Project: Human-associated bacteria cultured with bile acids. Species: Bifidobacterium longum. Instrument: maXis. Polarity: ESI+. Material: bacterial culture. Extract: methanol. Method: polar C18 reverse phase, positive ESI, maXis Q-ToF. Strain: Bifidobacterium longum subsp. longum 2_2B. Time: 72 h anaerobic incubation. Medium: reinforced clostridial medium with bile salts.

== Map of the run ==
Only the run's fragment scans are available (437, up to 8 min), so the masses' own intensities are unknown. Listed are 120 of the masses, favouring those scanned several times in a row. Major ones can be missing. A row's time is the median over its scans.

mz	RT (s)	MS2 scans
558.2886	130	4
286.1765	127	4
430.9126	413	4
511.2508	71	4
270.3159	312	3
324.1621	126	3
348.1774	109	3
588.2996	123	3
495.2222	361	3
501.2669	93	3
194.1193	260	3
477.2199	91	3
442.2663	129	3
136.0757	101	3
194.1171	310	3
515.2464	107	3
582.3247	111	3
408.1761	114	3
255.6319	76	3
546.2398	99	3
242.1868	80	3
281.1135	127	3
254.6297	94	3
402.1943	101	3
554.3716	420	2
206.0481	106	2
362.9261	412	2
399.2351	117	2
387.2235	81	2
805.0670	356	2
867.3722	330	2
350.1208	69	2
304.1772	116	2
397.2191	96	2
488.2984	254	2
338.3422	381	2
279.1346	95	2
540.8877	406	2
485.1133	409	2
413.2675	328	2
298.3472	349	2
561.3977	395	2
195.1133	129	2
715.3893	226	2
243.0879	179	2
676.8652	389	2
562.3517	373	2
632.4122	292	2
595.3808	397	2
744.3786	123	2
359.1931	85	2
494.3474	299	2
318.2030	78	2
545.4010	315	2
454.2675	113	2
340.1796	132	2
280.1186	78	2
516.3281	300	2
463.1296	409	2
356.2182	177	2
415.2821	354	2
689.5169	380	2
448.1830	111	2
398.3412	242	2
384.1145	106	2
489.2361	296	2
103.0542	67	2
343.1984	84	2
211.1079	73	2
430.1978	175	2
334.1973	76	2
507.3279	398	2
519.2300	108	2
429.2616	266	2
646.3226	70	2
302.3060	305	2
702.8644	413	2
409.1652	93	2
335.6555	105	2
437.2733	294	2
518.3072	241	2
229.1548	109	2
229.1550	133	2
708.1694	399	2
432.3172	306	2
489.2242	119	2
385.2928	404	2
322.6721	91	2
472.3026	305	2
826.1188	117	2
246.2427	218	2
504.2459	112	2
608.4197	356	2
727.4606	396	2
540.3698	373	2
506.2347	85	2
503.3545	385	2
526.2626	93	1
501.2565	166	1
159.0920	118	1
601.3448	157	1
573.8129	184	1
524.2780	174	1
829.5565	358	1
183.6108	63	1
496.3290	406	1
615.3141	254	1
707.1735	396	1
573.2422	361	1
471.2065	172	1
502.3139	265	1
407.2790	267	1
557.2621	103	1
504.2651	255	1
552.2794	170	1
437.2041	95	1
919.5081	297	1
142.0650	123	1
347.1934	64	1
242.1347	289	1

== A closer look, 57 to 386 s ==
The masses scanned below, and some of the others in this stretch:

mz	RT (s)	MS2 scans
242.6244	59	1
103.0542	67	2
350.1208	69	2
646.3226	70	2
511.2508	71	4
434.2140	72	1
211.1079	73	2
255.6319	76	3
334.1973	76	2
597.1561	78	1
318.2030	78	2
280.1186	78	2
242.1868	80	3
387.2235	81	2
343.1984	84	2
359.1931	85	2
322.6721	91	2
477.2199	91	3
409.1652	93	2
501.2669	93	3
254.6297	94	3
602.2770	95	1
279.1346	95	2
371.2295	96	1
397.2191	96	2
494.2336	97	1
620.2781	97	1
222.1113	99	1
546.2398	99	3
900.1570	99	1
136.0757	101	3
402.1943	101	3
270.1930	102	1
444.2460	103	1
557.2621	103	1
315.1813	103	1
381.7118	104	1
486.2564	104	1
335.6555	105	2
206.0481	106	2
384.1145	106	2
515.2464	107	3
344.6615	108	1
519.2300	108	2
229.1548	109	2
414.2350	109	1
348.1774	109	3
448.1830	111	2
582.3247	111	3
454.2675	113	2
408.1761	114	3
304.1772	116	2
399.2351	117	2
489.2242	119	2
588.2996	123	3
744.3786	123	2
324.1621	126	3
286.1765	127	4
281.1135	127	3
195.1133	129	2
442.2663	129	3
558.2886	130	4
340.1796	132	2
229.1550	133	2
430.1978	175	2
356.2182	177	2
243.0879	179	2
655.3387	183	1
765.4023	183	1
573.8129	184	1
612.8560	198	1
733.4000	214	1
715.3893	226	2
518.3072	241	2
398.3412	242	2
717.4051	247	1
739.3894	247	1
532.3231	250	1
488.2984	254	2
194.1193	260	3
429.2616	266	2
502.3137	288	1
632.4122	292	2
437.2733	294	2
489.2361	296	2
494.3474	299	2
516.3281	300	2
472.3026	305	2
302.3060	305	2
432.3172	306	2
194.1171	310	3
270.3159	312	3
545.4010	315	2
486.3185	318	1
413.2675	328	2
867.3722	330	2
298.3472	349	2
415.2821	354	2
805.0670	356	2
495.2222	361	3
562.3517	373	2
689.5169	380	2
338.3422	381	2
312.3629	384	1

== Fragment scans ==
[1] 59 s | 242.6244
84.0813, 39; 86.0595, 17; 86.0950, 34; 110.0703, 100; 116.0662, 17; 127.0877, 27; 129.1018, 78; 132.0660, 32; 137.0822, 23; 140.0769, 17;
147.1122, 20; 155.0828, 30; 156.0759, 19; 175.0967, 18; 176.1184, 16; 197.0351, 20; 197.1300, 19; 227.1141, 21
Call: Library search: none. No formula scored well.

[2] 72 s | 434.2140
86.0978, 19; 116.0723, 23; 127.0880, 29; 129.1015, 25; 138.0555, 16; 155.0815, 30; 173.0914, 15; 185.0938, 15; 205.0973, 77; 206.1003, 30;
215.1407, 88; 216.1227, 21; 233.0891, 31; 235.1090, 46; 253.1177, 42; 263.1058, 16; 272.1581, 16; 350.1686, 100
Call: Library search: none. No formula scored well. By mass alone: 173.0914 C7H13N2O3+, 138.0555 C7H8NO2+.

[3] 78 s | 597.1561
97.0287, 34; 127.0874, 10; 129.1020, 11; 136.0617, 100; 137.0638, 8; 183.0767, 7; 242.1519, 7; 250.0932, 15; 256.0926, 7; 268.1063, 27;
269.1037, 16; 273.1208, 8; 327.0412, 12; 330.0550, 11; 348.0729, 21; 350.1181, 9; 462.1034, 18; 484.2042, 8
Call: C20H26N10O10P+; most likely C20H25N10O10P as [M+H]+. No structure assigned. Likely class: Purine nucleotides.
Peak assignments: 183.0767 C8H11N2O3+; 136.0617 C5H6N5+; 129.1020 C6H13N2O+; 127.0874 C6H11N2O+; 97.0287 C5H5O2+
Chance of each structure for C20H25N10O10P [M+H]+: Nc1ncnc2c1ncn2C1OC(COP(=O)(O)OC2C(CO)OC(n3cnc4c(N)ncnc43)C2O)C(O)C1O 0.22; Nc1ncnc2c1ncn2C1OC(COP(=O)(O)OC2C(O)C(CO)OC2n2cnc3c(N)ncnc32)C(O)C1O 0.19; Nc1ncnc2c1ncn2C1OC(COP(=O)(O)OCC2OC(n3cnc4c(N)ncnc43)C(O)C2O)C(O)C1O 0.05; none of these 0.54

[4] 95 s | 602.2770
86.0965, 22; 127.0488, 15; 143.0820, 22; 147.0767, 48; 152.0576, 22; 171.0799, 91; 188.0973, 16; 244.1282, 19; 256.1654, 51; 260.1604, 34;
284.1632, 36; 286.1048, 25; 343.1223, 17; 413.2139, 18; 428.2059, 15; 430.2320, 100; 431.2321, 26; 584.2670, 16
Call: C24H40N7O11+; most likely C24H39N7O11 as [M+H]+. No structure assigned. Likely class: Carboxylic acids and derivatives. A better scan would help confirm this.
Peak assignments: 584.2670 C24H38N7O10+ (H2O lost); 256.1654 C12H22N3O3+; 244.1282 C10H18N3O4+; 171.0799 C12H11O+; 147.0767 C5H11N2O3+; 143.0820 C6H11N2O2+; 86.0965 C5H12N+

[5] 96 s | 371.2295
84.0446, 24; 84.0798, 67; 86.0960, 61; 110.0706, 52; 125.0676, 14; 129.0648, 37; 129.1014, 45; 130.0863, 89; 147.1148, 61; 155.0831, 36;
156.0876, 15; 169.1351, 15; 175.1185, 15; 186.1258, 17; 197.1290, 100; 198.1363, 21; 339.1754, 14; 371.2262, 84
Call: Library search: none. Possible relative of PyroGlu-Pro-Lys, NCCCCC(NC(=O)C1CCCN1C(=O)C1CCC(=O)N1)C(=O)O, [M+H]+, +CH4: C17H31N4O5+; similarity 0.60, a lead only. Formula candidates: C17H31N4O5+ 0.09. By mass alone: 110.0706 C5H8N3+, 86.0960 C5H12N+, 84.0798 C5H10N+, 84.0446 C4H6NO+. Possible markers: 110.0706 (histidine immonium), 86.0960 (leucine or isoleucine immonium), 84.0798 (lysine or pipecolate immonium).

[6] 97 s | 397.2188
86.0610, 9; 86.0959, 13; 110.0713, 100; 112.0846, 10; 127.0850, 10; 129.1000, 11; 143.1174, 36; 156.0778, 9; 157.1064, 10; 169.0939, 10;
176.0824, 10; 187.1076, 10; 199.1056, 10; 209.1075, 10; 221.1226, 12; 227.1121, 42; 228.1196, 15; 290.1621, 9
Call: Best ion formula, uncertain: C17H29N6O5+. A better scan would help confirm this.
Peak assignments: 290.1621 C14H20N5O2+ (C3H9NO3 lost); 209.1075 C14H13N2+; 187.1076 C8H15N2O3+; 176.0824 C9H10N3O+; 143.1174 C7H15N2O+; 110.0713 C5H8N3+; 86.0959 C5H12N+

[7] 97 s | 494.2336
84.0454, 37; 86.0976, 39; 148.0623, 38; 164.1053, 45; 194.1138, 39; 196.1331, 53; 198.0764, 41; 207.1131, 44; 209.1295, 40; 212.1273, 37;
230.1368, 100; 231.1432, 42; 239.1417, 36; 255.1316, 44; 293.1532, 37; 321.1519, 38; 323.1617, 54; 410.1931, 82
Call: Best ion formula, uncertain: C20H36N3O11+. A better scan would help confirm this.
Peak assignments: 410.1931 C19H28N3O7+; 212.1273 C11H18NO3+; 209.1295 C11H17N2O2+; 207.1131 C11H15N2O2+; 198.0764 C9H12NO4+; 196.1331 C11H18NO2+; 194.1138 C6H16N3O4+; 148.0623 C8H8N2O+•

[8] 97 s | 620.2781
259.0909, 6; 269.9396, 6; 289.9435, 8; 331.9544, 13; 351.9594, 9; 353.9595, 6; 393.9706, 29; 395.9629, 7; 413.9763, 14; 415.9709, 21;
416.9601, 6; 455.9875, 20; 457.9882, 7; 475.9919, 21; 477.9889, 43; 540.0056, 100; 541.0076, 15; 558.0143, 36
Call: Ion formula C25H42N5O13+; adduct and structure open. A better scan would help confirm this. Much of the strong signal is not assigned to this ion.

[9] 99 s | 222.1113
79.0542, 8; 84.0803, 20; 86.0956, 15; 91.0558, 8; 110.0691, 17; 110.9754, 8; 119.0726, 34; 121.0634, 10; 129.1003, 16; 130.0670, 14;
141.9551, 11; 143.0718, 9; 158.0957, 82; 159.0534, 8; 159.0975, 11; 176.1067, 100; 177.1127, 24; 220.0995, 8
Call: C12H16NO3+; most likely C12H15NO3 as [M+H]+. No structure assigned. A better scan would help confirm this.
Peak assignments: 176.1067 C11H14NO+ (CH2O2 lost); 158.0957 C11H12N+ (CH2O2 + H2O lost); 119.0726 C8H9N+•; 86.0956 C5H12N+ (C7H4O3 lost); 84.0803 C5H10N+ (C7H6O3 lost); 79.0542 C6H7+ (C6H9NO3 lost)

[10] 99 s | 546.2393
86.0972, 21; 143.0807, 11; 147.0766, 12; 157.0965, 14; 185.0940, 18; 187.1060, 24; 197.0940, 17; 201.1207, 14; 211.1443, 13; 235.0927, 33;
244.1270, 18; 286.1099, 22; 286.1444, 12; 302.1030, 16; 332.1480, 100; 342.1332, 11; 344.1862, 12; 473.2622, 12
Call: Best ion formula, uncertain: C22H36N5O11+. A better scan would help confirm this.
Peak assignments: 344.1862 C20H26NO4+; 342.1332 C19H20NO5+; 286.1444 C17H20NO3+; 235.0927 C8H15N2O6+; 211.1443 C11H19N2O2+; 197.0940 C12H11N3+•; 185.0940 C11H11N3+•; 157.0965 C7H13N2O2+; 147.0766 C5H11N2O3+; 143.0807 C6H11N2O2+; 86.0972 C5H12N+

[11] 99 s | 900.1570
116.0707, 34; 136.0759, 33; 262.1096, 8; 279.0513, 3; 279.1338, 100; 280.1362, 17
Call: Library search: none. No formula scored well. By mass alone: 136.0759 C8H10NO+, 116.0707 C5H10NO2+. Possible markers: 136.0759 (tyrosine immonium).

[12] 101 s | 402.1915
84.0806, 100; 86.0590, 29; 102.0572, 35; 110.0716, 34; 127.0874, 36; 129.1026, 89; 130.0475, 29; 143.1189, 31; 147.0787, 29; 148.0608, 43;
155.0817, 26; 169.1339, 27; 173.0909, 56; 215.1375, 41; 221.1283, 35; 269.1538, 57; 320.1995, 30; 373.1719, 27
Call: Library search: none. No formula scored well. By mass alone: 169.1339 C9H17N2O+, 129.1026 C6H13N2O+, 127.0874 C6H11N2O+, 84.0806 C5H10N+. Possible markers: 84.0806 (lysine or pipecolate immonium).

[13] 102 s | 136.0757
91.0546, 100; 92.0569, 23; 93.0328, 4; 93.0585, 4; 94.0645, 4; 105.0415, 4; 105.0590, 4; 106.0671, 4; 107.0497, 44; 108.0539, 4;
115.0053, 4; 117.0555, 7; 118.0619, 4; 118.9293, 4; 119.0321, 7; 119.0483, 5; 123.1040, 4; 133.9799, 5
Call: Ion formula C8H10NO+; adduct and structure open. A better scan would help confirm this.
Peak assignments: 119.0483 C8H7O+ (NH3 lost); 107.0497 C7H7O+ (CH3N lost); 91.0546 C7H7+ (CH3NO lost)

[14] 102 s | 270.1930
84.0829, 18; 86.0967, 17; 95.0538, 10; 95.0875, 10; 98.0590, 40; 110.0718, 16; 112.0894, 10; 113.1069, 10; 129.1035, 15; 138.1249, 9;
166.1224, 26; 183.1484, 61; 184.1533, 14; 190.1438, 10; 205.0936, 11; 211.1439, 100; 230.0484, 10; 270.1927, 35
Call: Best ion formula, uncertain: C12H24N5O2+.
Peak assignments: 270.1927 C12H24N5O2+ precursor; 211.1439 C11H19N2O2+ (CH5N3 lost); 183.1484 C10H19N2O+ (C2H5N3O lost); 166.1224 C10H16NO+ (C2H8N4O lost); 113.1069 C6H13N2+ (C6H11N3O2 lost); 110.0718 C5H8N3+ (C7H16N2O2 lost); 86.0967 C5H12N+ (C7H12N4O2 lost)
Chance of each structure for C12H23N5O2 [M+H]+: cyclo(L-Leu-Arg), CC(C)CC1NC(=O)C(CCCNC(=N)N)NC1=O 0.39; CCC(C)C1NC(=O)C(CCCNC(=N)N)NC1=O (in silico) 0.03; none of these 0.58

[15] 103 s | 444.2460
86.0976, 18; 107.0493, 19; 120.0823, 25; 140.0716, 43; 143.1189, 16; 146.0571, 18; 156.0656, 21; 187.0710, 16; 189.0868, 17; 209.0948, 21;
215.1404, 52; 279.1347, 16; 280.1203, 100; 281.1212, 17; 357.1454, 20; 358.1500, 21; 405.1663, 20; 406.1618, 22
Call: C19H34N5O7+; most likely C19H33N5O7 as [M+H]+. No structure assigned. A better scan would help confirm this.
Peak assignments: 358.1500 C14H22N4O7+•; 280.1203 C17H16N2O2+•; 279.1347 C14H19N2O4+ (C5H15N3O3 lost); 215.1404 C13H17N3+•; 189.0868 C7H13N2O4+; 187.0710 C7H11N2O4+; 156.0656 C7H10NO3+; 107.0493 C7H7O+
Chance of each structure for C19H33N5O7 [M+H]+: CC(C)C(NC(=O)C1CCCN1C(=O)C(NC(=O)C(N)CCC(N)=O)C(C)O)C(=O)O (in silico) 0.10; none of these 0.90

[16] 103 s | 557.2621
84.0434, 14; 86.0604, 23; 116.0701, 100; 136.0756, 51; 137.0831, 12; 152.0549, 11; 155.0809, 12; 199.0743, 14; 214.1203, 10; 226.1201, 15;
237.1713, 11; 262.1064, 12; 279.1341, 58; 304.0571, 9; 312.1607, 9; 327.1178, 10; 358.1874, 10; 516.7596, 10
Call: Possibly a dimer of the ion at 279.1341. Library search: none. No formula scored well. By mass alone: 116.0701 C5H10NO2+, 86.0604 C4H8NO+.

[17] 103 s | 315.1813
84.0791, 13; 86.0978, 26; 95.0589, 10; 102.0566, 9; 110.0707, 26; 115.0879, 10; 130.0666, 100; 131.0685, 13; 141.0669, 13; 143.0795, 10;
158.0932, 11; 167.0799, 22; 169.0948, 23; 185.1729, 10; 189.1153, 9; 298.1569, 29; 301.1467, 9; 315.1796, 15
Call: Best ion formula, uncertain: C17H23N4O2+.

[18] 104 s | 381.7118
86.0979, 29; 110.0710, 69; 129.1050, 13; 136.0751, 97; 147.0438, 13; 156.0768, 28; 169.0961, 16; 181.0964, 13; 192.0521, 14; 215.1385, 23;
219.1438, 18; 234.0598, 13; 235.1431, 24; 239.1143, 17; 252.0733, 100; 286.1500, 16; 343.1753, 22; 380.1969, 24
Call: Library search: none. No formula scored well. By mass alone: 110.0710 C5H8N3+. Possible markers: 110.0710 (histidine immonium).

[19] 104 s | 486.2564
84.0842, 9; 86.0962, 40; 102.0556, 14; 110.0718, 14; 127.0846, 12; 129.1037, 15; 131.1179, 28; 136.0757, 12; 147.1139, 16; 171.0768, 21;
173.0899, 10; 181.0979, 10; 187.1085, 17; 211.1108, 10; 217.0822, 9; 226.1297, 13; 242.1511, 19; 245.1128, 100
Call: Best ion formula, uncertain: C21H36N5O8+.
Peak assignments: 245.1128 C10H17N2O5+; 217.0822 C8H13N2O5+; 211.1108 C15H15O+; 187.1085 C8H15N2O3+; 181.0979 C9H13N2O2+; 171.0768 C7H11N2O3+; 136.0757 C8H10NO+; 131.1179 C6H15N2O+; 110.0718 C5H8N3+; 102.0556 C4H8NO2+; 86.0962 C5H12N+

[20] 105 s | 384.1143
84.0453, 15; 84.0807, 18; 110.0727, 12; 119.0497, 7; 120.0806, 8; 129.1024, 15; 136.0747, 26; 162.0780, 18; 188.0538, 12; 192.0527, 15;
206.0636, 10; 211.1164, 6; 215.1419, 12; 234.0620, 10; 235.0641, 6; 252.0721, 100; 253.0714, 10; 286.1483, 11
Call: [M+H]+ of C14H17N5O8, probably S-N6-succinyladenosine, O=C(O)CC(Nc1ncnc2c1ncn2C1OC(CO)C(O)C1O)C(=O)O.
Peak assignments: 252.0721 C9H10N5O4+ (*n1cnc2c(NC(CC(=O)O)C(=O)O)ncnc21); 192.0527 C9H8N2O3+•; 188.0538 C5H8N4O4+•; 162.0780 C7H8N5+; 129.1024 C6H13N2O+; 120.0806 C8H10N+; 119.0497 C8H7O+; 84.0807 C5H10N+; 84.0453 C4H6NO+
Chance of each structure for C14H17N5O8 [M+H]+: S-N6-succinyladenosine, O=C(O)CC(Nc1ncnc2c1ncn2C1OC(CO)C(O)C1O)C(=O)O 0.87; none of these 0.13

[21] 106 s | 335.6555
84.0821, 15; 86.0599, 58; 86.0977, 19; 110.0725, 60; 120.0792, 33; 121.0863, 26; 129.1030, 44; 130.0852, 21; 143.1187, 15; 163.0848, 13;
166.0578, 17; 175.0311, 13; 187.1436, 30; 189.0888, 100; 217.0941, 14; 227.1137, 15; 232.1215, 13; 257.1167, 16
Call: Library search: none. No formula scored well. By mass alone: 129.1030 C6H13N2O+, 121.0863 C5H13O3+, 86.0599 C4H8NO+.

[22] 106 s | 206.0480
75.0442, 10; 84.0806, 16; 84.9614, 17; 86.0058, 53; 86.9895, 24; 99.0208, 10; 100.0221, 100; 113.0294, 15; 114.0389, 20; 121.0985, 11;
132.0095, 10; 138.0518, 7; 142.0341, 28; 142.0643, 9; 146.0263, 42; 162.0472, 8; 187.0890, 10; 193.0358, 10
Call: C7H12NO4S+; most likely C7H11NO4S as [M+H]+. No structure assigned. Likely class: Carboxylic acids and derivatives.
Peak assignments: 146.0263 C5H8NO2S+ (C2H4O2 lost); 100.0221 C4H6NS+ (C3H6O4 lost); 86.9895 C3H3OS+ (C4H9NO3 lost); 86.0058 C3H4NS+ (C4H8O4 lost); 84.0806 C5H10N+ (C2H2O4S lost); 75.0442 C3H7O2+ (C4H5NO2S lost)
Chance of each structure for C7H11NO4S [M+H]+: Telmesteine, CCOC(=O)N1CSCC1C(=O)O 0.07; Dacisteine, CC(=O)NC(CSC(C)=O)C(=O)O 0.05; OCC1=NC2C(OCC(O)C2O)S1 0.04; none of these 0.84

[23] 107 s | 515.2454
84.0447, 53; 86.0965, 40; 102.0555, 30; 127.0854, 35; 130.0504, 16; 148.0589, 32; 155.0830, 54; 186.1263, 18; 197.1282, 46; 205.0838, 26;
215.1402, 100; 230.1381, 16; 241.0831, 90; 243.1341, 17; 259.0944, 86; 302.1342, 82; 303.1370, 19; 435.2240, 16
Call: Best ion formula, uncertain: C21H35N6O9+.
Peak assignments: 302.1342 C12H20N3O6+; 259.0944 C11H11N6O2+; 230.1381 C11H20NO4+; 215.1402 C10H19N2O3+; 205.0838 C8H9N6O+; 197.1282 C10H17N2O2+; 130.0504 C5H8NO3+; 102.0555 C4H8NO2+; 86.0965 C5H12N+; 84.0447 C4H6NO+

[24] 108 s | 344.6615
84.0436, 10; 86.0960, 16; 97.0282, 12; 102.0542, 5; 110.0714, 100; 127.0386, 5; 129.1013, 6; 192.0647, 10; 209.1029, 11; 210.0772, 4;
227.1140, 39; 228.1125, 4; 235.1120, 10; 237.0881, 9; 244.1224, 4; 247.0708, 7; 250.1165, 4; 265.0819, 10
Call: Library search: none. No formula scored well. By mass alone: 102.0542 C4H8NO2+, 86.0960 C5H12N+, 84.0436 C4H6NO+. Possible markers: 86.0960 (leucine or isoleucine immonium).

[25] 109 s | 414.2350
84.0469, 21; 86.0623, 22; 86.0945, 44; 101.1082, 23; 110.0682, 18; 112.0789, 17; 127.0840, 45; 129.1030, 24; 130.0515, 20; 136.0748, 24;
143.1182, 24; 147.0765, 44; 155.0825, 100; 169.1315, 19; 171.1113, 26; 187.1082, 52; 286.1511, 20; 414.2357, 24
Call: Best ion formula, uncertain: C18H32N5O6+.
Peak assignments: 414.2357 C18H32N5O6+ precursor; 286.1511 C11H20N5O4+ (C7H12O2 lost); 187.1082 C8H15N2O3+; 155.0825 C7H11N2O2+; 147.0765 C5H11N2O3+; 143.1182 C7H15N2O+; 136.0748 C8H10NO+; 129.1030 C6H13N2O+; 101.1082 C5H13N2+
Chance of each structure for C18H31N5O6 [M+H]+: CC(C)CC(NC(=O)CNC(=O)C1CCCN1)C(=O)NC(CCC(N)=O)C(=O)O 0.32; none of these 0.68

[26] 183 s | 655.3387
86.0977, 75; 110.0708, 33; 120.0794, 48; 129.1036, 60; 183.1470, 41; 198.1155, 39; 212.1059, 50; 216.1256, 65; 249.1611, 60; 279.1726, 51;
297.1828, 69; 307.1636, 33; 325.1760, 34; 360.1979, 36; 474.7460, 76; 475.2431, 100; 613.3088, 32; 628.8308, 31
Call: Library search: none. No formula scored well. By mass alone: 110.0708 C5H8N3+. Possible markers: 110.0708 (histidine immonium).

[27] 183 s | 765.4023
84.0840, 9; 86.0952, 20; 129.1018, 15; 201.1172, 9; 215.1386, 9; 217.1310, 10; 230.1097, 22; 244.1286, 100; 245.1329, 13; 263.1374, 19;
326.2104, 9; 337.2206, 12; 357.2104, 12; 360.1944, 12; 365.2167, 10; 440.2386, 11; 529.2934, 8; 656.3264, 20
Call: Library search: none. No formula scored well.

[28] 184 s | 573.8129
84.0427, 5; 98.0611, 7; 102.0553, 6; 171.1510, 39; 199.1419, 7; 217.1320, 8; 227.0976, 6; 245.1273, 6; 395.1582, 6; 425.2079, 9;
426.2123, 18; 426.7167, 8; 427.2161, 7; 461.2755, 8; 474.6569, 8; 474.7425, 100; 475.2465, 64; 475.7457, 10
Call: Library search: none. No formula scored well. By mass alone: 102.0553 C4H8NO2+.

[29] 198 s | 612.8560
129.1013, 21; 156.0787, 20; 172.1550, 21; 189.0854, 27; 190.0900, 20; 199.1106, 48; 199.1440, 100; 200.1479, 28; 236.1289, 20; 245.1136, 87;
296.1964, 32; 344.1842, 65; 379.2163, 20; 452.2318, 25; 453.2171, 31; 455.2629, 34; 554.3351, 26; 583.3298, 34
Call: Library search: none. No formula scored well. By mass alone: 172.1550 C7H18N5+.

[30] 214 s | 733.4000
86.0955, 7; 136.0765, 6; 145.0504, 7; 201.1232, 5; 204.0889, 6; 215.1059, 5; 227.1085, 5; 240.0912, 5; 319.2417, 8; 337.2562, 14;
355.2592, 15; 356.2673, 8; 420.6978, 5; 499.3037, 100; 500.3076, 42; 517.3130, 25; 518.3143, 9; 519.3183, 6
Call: Ion formula C36H61O15+; adduct and structure open. A better scan would help confirm this. Much of the strong signal is not assigned to this ion.

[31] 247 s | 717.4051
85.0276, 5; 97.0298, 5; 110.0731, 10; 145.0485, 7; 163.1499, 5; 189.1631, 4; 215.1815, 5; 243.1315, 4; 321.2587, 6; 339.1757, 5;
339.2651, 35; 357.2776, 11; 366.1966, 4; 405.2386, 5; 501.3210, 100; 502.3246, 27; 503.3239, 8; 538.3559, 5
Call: C36H61O14+; most likely C36H60O14 as [M+H]+. No structure assigned. Much of the strong signal is not assigned to this ion.

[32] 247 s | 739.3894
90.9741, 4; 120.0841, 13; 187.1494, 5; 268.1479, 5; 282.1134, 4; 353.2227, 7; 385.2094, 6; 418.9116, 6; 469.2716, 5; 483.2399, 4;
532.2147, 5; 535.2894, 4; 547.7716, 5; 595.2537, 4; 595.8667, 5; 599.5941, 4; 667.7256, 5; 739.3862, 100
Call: Comes out with scan 31, and together they fit one molecule, C36H60O14, as [M+H]+ there and [M+Na]+ here. That would make the ion C36H60NaO14+.

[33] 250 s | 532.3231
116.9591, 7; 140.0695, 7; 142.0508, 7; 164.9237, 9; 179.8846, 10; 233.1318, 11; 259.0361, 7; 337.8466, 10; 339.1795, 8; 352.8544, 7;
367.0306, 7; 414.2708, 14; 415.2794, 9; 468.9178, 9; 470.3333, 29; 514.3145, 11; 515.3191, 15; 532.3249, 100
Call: Best ion formula, uncertain: C28H47NNaO7+. A better scan would help confirm this.

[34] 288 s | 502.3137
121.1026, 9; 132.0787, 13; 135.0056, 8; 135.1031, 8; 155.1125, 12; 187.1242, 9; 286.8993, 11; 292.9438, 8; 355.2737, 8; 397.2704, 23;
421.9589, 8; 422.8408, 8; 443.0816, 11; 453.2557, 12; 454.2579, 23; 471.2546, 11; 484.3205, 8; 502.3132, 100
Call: Best ion formula, uncertain: C27H45NNaO6+.

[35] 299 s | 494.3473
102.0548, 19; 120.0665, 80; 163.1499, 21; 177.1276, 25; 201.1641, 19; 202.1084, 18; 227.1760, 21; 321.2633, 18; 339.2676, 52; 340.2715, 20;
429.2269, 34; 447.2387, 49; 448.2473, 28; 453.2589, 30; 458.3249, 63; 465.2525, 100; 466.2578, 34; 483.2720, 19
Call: Ion formula C28H48NO6+; adduct and structure open. Much of the strong signal is not assigned to this ion.

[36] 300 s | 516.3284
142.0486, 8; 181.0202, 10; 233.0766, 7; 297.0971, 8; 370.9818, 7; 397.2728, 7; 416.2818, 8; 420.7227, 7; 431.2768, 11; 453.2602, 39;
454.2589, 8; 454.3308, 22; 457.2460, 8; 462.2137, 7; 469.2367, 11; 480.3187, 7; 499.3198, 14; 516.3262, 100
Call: Best ion formula, uncertain: C28H47NNaO6+.

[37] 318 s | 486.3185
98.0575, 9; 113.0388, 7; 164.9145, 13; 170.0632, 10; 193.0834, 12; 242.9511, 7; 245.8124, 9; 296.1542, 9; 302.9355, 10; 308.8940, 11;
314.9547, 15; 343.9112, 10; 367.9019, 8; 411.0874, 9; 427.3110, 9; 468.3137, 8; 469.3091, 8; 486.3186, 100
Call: Ion formula C27H45NNaO5+; adduct and structure open. Another ion of the same compound would help confirm this.

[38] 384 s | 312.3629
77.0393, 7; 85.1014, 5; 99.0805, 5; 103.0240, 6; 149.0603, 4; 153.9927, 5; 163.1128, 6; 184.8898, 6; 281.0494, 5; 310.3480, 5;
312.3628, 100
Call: Best ion formula, uncertain: C21H46N+.

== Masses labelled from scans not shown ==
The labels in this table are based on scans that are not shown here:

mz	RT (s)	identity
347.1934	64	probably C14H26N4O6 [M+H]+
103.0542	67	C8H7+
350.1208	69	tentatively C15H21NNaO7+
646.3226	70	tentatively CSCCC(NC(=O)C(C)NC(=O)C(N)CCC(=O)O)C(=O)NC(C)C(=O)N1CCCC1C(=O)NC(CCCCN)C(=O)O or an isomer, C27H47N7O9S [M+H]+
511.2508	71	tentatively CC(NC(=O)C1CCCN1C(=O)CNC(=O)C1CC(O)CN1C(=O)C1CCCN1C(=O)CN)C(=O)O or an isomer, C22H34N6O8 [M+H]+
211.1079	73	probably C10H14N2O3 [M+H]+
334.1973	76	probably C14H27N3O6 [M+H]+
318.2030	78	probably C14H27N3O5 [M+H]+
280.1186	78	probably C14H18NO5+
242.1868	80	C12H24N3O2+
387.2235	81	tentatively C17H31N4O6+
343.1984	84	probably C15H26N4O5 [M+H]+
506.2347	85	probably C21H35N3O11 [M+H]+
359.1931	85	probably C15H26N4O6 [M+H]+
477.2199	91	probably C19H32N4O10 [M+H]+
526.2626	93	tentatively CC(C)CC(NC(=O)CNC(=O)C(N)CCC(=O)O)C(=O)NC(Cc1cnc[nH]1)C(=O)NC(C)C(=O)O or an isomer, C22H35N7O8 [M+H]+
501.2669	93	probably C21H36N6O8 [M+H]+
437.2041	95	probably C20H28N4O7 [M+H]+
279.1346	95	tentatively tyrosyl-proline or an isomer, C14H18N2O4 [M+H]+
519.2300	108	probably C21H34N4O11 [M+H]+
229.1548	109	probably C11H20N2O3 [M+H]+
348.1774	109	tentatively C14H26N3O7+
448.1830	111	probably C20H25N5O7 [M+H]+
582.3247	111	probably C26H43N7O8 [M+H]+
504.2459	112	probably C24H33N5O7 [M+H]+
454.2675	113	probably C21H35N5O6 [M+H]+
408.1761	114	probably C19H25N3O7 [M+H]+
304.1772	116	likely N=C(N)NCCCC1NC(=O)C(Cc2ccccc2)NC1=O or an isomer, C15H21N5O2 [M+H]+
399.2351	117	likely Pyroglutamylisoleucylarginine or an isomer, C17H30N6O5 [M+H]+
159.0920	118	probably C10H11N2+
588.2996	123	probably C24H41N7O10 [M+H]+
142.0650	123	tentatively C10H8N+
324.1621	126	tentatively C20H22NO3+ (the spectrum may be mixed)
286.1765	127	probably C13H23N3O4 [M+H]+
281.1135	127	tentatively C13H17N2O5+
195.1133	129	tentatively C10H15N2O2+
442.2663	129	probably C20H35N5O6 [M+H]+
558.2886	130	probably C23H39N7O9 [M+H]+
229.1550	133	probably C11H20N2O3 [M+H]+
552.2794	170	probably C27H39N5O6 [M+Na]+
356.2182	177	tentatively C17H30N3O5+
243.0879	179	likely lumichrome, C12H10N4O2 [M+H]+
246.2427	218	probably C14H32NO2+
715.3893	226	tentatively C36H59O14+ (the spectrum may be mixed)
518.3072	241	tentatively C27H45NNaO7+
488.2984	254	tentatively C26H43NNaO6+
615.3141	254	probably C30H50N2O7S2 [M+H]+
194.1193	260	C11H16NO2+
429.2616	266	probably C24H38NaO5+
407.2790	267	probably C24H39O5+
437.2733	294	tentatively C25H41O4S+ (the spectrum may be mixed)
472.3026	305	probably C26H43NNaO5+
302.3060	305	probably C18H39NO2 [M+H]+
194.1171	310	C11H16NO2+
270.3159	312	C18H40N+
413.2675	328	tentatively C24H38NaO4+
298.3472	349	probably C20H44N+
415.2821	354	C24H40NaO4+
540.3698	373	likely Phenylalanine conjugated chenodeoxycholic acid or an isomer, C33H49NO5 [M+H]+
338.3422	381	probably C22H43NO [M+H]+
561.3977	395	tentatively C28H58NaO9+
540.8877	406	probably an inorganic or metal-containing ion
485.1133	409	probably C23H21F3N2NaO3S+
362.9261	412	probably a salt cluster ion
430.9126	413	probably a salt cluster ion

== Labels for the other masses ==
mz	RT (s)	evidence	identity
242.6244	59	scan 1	unknown
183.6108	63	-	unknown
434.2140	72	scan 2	unknown
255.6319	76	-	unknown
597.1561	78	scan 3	probably C20H25N10O10P [M+H]+
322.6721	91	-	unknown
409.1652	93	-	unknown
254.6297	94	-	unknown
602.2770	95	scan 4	probably C24H39N7O11 [M+H]+
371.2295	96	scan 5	unknown
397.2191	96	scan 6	tentatively C17H29N6O5+
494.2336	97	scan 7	tentatively C20H36N3O11+
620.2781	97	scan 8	probably C25H42N5O13+ (the spectrum may be mixed)
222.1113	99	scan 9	probably C12H15NO3 [M+H]+
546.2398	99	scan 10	tentatively C22H36N5O11+
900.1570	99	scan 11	unknown
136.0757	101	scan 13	probably C8H10NO+
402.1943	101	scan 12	unknown
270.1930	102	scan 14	tentatively C12H24N5O2+
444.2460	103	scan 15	probably C19H33N5O7 [M+H]+
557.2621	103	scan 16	unknown
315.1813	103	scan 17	tentatively C17H23N4O2+
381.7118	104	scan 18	unknown
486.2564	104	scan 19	tentatively C21H36N5O8+
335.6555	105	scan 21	unknown
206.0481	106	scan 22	probably C7H11NO4S [M+H]+
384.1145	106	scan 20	likely S-N6-succinyladenosine, C14H17N5O8 [M+H]+
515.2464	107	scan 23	tentatively C21H35N6O9+
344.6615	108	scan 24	unknown
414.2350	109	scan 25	tentatively C18H32N5O6+
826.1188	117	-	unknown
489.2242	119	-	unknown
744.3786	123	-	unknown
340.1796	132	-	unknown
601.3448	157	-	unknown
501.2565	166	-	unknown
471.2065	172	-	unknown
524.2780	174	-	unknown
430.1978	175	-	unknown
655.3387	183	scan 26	unknown
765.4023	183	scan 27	unknown
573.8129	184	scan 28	unknown
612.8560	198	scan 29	unknown
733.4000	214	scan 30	probably C36H61O15+ (the spectrum may be mixed)
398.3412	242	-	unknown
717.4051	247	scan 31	probably C36H60O14 [M+H]+ (the spectrum may be mixed)
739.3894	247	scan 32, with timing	probably [M+Na]+ of the molecule that gives 717.4051 (C36H60O14)
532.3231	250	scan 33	tentatively C28H47NNaO7+
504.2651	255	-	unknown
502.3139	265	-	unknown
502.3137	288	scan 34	tentatively C27H45NNaO6+
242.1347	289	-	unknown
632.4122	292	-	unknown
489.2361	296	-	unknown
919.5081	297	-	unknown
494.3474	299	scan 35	probably C28H48NO6+ (the spectrum may be mixed)
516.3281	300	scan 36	tentatively C28H47NNaO6+
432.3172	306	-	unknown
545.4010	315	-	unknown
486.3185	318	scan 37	probably C27H45NNaO5+
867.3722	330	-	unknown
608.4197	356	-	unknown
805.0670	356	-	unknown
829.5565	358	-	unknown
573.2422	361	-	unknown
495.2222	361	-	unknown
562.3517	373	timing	probably [M+Na]+ of the molecule that gives 540.3698 (C33H49NO5)
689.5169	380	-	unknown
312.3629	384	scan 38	tentatively C21H46N+
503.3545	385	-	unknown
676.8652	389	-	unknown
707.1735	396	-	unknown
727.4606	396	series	probably an ethoxylated polymer, one of a series 44.026 Da apart in neutral mass
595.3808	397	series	probably an ethoxylated polymer, one of a series 44.026 Da apart in neutral mass
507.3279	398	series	probably an ethoxylated polymer, one of a series 44.026 Da apart in neutral mass
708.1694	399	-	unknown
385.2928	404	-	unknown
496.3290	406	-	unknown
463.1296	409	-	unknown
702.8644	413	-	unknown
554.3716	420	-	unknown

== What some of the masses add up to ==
- At 247 s, 2 masses probably come from one molecule, C36H60O14: 717.4051 [M+H]+ and 739.3894 [M+Na]+.
- At 373 s, 2 masses probably come from one molecule, likely Phenylalanine conjugated chenodeoxycholic acid or an isomer (C33H49NO5): 540.3698 [M+H]+ and 562.3517 [M+Na]+.